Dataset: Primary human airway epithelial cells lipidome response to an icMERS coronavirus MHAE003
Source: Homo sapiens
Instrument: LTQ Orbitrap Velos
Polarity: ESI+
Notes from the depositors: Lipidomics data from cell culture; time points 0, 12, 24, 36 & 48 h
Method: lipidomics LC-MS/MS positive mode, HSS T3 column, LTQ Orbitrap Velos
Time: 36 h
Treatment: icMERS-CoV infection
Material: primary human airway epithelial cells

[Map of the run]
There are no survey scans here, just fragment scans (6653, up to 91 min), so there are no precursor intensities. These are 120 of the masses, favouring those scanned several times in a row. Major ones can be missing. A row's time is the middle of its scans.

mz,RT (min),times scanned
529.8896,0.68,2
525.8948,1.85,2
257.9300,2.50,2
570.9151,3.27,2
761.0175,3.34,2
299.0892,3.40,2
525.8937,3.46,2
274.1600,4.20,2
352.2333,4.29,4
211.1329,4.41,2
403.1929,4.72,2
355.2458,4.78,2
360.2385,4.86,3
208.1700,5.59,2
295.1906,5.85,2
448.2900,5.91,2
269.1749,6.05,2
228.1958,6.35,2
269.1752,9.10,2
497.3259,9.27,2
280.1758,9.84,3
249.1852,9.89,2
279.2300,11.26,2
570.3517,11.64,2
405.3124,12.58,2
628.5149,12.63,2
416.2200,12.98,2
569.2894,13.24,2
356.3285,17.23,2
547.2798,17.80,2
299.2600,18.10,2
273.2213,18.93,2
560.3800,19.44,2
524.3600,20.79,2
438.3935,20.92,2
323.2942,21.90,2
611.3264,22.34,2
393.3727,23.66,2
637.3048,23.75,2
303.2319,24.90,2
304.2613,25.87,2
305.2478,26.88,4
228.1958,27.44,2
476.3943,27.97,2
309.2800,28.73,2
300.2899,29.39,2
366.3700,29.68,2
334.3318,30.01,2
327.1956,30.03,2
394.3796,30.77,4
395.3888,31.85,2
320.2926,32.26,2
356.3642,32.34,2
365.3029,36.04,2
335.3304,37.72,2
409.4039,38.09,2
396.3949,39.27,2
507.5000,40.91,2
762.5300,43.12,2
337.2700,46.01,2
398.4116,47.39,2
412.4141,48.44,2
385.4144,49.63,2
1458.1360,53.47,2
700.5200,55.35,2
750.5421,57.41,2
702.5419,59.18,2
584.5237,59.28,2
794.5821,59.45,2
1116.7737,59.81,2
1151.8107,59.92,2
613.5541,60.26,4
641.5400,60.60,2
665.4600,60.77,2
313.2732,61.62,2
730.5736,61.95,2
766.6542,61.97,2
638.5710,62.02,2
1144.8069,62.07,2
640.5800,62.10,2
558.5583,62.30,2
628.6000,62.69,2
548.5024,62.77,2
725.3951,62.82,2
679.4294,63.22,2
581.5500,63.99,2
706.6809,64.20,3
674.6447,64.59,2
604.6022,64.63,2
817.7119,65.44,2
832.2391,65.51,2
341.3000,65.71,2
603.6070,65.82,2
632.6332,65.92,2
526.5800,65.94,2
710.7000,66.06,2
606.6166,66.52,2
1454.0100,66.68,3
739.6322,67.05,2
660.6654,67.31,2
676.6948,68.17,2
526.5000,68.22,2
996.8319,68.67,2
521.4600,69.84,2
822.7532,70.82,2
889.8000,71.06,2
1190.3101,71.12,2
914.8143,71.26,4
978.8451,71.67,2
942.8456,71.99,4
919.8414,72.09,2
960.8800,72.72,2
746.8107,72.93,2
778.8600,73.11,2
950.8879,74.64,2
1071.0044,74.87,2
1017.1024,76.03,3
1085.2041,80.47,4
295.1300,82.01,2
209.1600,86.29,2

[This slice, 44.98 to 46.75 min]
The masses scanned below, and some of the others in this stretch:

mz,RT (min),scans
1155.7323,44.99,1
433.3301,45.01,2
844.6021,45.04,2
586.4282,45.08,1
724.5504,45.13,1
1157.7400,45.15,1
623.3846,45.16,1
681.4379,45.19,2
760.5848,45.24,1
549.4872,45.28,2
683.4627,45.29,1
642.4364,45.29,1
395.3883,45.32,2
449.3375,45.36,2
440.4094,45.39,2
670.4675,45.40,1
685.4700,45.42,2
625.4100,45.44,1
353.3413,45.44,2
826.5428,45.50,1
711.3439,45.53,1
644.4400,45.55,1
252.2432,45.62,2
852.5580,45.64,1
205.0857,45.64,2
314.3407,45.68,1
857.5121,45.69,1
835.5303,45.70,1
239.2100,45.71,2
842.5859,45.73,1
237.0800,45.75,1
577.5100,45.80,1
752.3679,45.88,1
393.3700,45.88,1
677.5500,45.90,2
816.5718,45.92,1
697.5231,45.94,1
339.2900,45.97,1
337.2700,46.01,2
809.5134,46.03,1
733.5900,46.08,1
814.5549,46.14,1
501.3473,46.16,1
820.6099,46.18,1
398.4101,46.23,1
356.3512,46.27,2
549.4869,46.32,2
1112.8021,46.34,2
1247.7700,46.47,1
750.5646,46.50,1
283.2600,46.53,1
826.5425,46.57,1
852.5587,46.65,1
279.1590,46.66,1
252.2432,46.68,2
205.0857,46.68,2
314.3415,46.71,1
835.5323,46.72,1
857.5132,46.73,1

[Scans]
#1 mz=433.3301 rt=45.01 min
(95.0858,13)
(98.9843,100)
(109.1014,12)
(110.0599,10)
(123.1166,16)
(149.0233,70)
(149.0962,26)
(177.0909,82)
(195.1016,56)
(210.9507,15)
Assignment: Best ion formula, uncertain: C27H45O4+. This scan alone may not settle the call. Estimated probability 0.72.
Annotated peaks: 95.0858: C7H11+; 109.1014: C8H13+; 123.1166: C9H15+; 149.0233: C8H5O3+; 149.0962: C10H13O+; 177.0909: C11H13O2+; 195.1016: C11H15O3+

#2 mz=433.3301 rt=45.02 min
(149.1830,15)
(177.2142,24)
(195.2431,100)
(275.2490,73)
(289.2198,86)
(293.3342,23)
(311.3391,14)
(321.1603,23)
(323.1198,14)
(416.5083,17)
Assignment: Best ion formula, uncertain: C27H45O4+. This scan alone may not settle the call. Much of the strong signal is not assigned to this ion.

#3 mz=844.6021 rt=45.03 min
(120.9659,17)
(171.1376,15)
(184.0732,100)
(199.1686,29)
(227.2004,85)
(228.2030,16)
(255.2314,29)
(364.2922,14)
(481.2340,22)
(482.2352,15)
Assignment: A weak lead: PS 40:2, C46H86NO10P, [M+H]+. Estimated probability 0.58.
Annotated peaks: 171.1376: C10H19O2+; 184.0732: C5H15NO4P+; 199.1686: C12H23O2+; 227.2004: C14H27O2+; 255.2314: C16H31O2+

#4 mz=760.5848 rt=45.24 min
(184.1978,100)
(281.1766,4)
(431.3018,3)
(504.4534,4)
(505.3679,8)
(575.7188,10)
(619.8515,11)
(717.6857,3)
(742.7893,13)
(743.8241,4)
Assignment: Ion formula C42H83NO8P+; adduct and structure open. Much of the strong signal is not assigned to this ion.

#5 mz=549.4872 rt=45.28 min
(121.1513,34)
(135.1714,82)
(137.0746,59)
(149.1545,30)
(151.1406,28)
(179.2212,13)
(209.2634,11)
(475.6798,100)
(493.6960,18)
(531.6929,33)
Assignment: Ion formula C35H65O4+; adduct and structure open. This scan alone may not settle the call.

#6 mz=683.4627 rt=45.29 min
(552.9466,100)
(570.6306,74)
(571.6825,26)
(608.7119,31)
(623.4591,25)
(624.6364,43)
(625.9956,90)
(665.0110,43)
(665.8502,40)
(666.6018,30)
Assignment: Ion formula C40H63N2O7+; adduct and structure open. Another ion of the same compound would help confirm this. Much of the strong signal is not assigned to this ion.

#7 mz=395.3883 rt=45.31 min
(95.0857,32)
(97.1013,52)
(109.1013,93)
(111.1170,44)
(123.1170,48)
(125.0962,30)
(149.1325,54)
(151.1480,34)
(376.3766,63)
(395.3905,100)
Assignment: Likely formula C26H50O2 ([M+H]+, ion C26H51O2+). Estimated probability 0.77.
Annotated peaks: 95.0857: C7H11+; 97.1013: C7H13+; 109.1013: C8H13+; 111.1170: C8H15+; 123.1170: C9H15+; 125.0962: C8H13O+; 149.1325: C11H17+; 151.1480: C11H19+; 395.3905: C26H51O2+ precursor

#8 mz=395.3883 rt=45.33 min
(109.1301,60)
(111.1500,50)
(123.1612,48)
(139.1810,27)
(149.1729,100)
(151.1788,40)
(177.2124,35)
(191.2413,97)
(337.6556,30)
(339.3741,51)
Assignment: Ion formula C26H51O2+; adduct and structure open. This scan alone may not settle the call. Much of the strong signal is not assigned to this ion.

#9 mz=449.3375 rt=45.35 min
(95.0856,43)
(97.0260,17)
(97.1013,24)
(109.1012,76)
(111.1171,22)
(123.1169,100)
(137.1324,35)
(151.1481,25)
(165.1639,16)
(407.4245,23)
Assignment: Formula candidates: C26H45N2O4+ 0.36. Low-mass fragments fit 165.1639 C12H21+, 151.1481 C11H19+, 137.1324 C10H17+, 123.1169 C9H15+, 111.1171 C8H15+, 109.1012 C8H13+, 97.1013 C7H13+, 95.0856 C7H11+.

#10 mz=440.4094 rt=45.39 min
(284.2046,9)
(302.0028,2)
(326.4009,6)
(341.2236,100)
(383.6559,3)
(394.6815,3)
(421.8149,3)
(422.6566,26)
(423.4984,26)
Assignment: Ion formula C27H54NO3+; adduct and structure open. This scan alone may not settle the call. Much of the strong signal is not assigned to this ion.

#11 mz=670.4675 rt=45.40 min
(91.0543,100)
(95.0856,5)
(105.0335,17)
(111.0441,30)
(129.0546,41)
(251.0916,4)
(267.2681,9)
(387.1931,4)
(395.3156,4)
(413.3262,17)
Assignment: Formula candidates: C40H64NO7+ 0.45. Low-mass fragments fit 91.0543 C7H7+.

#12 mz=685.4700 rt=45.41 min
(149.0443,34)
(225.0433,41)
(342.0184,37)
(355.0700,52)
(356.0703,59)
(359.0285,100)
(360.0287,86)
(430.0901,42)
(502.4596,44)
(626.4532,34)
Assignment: Likely siloxane background ion. Estimated probability 0.95.

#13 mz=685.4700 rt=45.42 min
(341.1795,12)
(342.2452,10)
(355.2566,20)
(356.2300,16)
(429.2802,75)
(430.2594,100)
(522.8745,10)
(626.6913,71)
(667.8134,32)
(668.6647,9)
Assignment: Likely siloxane background ion. This scan alone may not settle the call. Estimated probability 0.93.

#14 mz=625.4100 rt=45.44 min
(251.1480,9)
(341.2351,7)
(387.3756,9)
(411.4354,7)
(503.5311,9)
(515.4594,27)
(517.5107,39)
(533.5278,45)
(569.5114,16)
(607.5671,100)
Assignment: Best ion formula, uncertain: C38H57O7+. Another ion of the same compound would help confirm this. Much of the strong signal is not assigned to this ion.

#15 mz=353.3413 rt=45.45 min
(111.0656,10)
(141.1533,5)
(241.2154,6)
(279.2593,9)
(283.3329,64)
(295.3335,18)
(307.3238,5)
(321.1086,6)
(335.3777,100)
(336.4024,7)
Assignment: Ion formula C23H45O2+; adduct and structure open. This scan alone may not settle the call. Much of the strong signal is not assigned to this ion.

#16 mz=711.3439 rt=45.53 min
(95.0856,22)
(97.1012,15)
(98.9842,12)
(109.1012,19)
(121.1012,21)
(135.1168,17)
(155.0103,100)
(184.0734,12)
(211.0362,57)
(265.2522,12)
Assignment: Low-mass fragments fit 135.1168 C10H15+, 121.1012 C9H13+, 109.1012 C8H13+, 97.1012 C7H13+, 95.0856 C7H11+.

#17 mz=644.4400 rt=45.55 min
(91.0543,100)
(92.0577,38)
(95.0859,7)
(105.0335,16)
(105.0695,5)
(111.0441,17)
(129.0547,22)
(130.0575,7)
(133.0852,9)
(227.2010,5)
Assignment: Low-mass fragments fit 95.0859 C7H11+, 91.0543 C7H7+.

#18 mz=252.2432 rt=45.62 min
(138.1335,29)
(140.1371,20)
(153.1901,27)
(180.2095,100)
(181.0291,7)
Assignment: Ion formula C15H30N3+; adduct and structure open. This scan alone may not settle the call. Much of the strong signal is not assigned to this ion.

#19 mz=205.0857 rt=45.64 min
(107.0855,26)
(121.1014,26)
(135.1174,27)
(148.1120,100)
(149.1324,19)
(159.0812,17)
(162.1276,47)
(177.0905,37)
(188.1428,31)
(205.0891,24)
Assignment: Best ion formula, uncertain: C12H13O3+. This scan alone may not settle the call.

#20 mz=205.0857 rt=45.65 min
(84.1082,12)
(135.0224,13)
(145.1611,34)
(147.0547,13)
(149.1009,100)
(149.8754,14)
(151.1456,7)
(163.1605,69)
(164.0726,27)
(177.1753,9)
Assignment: Best ion formula, uncertain: C12H13O3+. This scan alone may not settle the call. Much of the strong signal is not assigned to this ion.

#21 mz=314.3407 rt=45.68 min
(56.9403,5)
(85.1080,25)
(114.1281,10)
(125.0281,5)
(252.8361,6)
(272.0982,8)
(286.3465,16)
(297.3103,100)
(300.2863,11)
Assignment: Best ion formula, uncertain: C20H44NO+.

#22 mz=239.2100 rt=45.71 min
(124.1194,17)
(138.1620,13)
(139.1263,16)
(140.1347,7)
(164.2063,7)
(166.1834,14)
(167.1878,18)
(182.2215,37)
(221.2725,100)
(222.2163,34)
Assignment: Ion formula C14H27N2O+; adduct and structure open. This scan alone may not settle the call. Much of the strong signal is not assigned to this ion.

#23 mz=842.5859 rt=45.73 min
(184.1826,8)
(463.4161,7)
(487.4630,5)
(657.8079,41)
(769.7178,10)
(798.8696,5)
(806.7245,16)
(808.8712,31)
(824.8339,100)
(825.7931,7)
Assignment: Best ion formula, uncertain: C46H85NO10P+. This scan alone may not settle the call. Much of the strong signal is not assigned to this ion.

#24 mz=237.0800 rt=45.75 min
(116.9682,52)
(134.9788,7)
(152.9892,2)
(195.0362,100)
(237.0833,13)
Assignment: Likely inorganic or metal-containing ion. Estimated probability 0.93.

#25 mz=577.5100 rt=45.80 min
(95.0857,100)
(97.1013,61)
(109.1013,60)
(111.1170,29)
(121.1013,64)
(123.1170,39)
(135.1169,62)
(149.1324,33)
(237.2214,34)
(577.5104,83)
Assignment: Formula candidates: C37H70O2P+ 0.81. Low-mass fragments fit 149.1324 C11H17+, 135.1169 C10H15+, 123.1170 C9H15+, 121.1013 C9H13+, 111.1170 C8H15+, 109.1013 C8H13+, 97.1013 C7H13+, 95.0857 C7H11+.

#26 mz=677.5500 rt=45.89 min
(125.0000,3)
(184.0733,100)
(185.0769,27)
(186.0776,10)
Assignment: Best ion formula, uncertain: C37H76N2O6P+. The selected precursor is its M+2 isotope peak. Estimated probability 0.60.

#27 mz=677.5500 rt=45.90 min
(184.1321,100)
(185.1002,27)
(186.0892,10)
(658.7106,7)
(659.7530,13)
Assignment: Best ion formula, uncertain: C45H73O4+. This scan alone may not settle the call. Much of the strong signal is not assigned to this ion.

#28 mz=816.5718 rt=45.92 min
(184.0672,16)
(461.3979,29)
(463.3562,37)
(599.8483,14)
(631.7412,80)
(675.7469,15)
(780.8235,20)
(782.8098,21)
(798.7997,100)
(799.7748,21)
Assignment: Best ion formula, uncertain: C44H83NO10P+. This scan alone may not settle the call. Much of the strong signal is not assigned to this ion.

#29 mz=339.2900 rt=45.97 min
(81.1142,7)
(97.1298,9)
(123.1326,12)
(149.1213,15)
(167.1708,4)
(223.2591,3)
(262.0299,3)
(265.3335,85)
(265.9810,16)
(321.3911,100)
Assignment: Best ion formula, uncertain: C21H39O3+. This scan alone may not settle the call. Much of the strong signal is not assigned to this ion.

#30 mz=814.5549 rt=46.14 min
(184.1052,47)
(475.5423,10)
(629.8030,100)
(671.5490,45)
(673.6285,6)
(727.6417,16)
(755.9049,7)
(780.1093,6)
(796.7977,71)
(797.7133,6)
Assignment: Best ion formula, uncertain: C42H82NNaO10P+. Much of the strong signal is not assigned to this ion.

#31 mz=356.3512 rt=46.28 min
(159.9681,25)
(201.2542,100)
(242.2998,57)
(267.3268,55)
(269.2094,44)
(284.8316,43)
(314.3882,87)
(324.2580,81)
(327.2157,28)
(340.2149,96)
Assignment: Best ion formula, uncertain: C22H46NO2+. Much of the strong signal is not assigned to this ion.

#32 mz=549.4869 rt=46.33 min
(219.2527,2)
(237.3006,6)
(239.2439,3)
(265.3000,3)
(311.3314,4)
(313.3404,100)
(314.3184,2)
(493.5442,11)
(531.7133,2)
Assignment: Ion formula C35H65O4+; adduct and structure open. This scan alone may not settle the call. Much of the strong signal is not assigned to this ion.

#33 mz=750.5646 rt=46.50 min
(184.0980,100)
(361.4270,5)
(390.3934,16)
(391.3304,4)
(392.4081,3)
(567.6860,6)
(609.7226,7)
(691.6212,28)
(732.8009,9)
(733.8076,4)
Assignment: Probably PS O-34:0, C40H80NO9P, as [M+H]+. This scan alone may not settle the call. Estimated probability 0.73.
Annotated peaks: 184.0980: C9H14NO3+

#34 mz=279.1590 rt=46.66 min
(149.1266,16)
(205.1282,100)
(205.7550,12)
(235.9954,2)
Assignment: Best ion formula, uncertain: C16H23O4+. Much of the strong signal is not assigned to this ion.

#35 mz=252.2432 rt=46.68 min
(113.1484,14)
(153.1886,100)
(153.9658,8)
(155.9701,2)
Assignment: Ion formula C15H30N3+; adduct and structure open. This scan alone may not settle the call. Much of the strong signal is not assigned to this ion.

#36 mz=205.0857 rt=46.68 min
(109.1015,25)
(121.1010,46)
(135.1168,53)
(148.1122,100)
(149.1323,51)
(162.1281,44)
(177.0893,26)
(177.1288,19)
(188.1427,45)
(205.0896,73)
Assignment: Best ion formula, uncertain: C12H13O3+. This spectrum alone may not be enough to confirm it.

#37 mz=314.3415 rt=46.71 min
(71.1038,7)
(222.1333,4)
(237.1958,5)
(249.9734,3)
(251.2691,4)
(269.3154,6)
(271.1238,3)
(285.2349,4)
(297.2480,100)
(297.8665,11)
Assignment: Best ion formula, uncertain: C20H44NO+. This scan alone may not settle the call. Much of the strong signal is not assigned to this ion.

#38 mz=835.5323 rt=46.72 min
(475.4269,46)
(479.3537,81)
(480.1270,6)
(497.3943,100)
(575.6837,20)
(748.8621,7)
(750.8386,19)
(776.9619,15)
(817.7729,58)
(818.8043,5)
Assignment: Best ion formula, uncertain: C48H76NaO10+. This scan alone may not settle the call. Estimated probability 0.70.
Annotated peaks: 479.3537: C32H47O3+; 497.3943: C31H54NaO3+

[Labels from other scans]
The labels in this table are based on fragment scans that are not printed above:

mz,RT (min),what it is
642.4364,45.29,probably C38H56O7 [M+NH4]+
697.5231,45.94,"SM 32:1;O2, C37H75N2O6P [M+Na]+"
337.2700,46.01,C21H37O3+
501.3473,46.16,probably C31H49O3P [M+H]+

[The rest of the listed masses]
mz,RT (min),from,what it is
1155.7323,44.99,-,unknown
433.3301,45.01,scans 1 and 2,tentatively C27H45O4+
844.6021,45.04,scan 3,"tentatively PS 40:2, C46H86NO10P [M+H]+"
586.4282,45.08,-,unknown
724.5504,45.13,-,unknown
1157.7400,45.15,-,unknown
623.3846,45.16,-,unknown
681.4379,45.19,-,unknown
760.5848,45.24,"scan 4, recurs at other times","probably C42H83NO8P+ (the spectrum may be mixed) (perhaps background, or a peak's tail)"
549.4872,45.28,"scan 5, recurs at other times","probably C35H65O4+ (perhaps background, or a peak's tail)"
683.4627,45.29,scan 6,probably C40H63N2O7+ (the spectrum may be mixed)
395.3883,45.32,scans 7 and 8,probably C26H50O2 [M+H]+
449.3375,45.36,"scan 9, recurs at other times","unknown (perhaps background, or a peak's tail)"
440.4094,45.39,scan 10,probably C27H54NO3+ (the spectrum may be mixed)
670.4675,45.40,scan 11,unknown
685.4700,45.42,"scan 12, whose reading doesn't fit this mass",unknown
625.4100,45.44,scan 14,tentatively C38H57O7+ (the spectrum may be mixed)
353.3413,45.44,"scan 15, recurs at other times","probably C23H45O2+ (the spectrum may be mixed) (perhaps background, or a peak's tail)"
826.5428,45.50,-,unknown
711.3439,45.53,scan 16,unknown
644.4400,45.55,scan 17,unknown
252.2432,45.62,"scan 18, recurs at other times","probably C15H30N3+ (the spectrum may be mixed) (perhaps background, or a peak's tail)"
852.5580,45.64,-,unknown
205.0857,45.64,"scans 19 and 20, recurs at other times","tentatively C12H13O3+ (perhaps background, or a peak's tail)"
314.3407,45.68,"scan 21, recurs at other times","tentatively C20H44NO+ (perhaps background, or a peak's tail)"
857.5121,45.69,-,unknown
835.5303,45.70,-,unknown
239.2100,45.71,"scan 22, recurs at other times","probably C14H27N2O+ (the spectrum may be mixed) (perhaps background, or a peak's tail)"
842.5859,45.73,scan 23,tentatively C46H85NO10P+ (the spectrum may be mixed)
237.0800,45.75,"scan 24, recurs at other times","probably an inorganic or metal-containing ion (perhaps background, or a peak's tail)"
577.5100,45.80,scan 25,unknown
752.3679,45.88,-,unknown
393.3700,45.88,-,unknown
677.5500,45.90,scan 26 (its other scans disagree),perhaps an isotope peak of C37H76N2O6P+
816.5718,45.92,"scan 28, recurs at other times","tentatively C44H83NO10P+ (the spectrum may be mixed) (perhaps background, or a peak's tail)"
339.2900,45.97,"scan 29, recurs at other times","tentatively C21H39O3+ (the spectrum may be mixed) (perhaps background, or a peak's tail)"
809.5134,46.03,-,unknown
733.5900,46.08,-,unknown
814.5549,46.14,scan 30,tentatively C42H82NNaO10P+ (the spectrum may be mixed)
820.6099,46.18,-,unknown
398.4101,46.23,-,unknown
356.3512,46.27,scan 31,tentatively C22H46NO2+ (the spectrum may be mixed)
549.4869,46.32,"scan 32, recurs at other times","probably C35H65O4+ (the spectrum may be mixed) (perhaps background, or a peak's tail)"
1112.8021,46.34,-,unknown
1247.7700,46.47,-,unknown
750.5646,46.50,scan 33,"likely PS O-34:0, C40H80NO9P [M+H]+"
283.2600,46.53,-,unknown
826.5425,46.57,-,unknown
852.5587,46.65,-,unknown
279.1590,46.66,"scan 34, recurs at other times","tentatively C16H23O4+ (the spectrum may be mixed) (perhaps background, or a peak's tail)"
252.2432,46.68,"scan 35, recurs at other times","probably C15H30N3+ (the spectrum may be mixed) (perhaps background, or a peak's tail)"
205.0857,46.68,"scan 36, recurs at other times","tentatively C12H13O3+ (perhaps background, or a peak's tail)"
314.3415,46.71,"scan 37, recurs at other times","tentatively C20H44NO+ (the spectrum may be mixed) (perhaps background, or a peak's tail)"
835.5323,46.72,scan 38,tentatively C48H76NaO10+
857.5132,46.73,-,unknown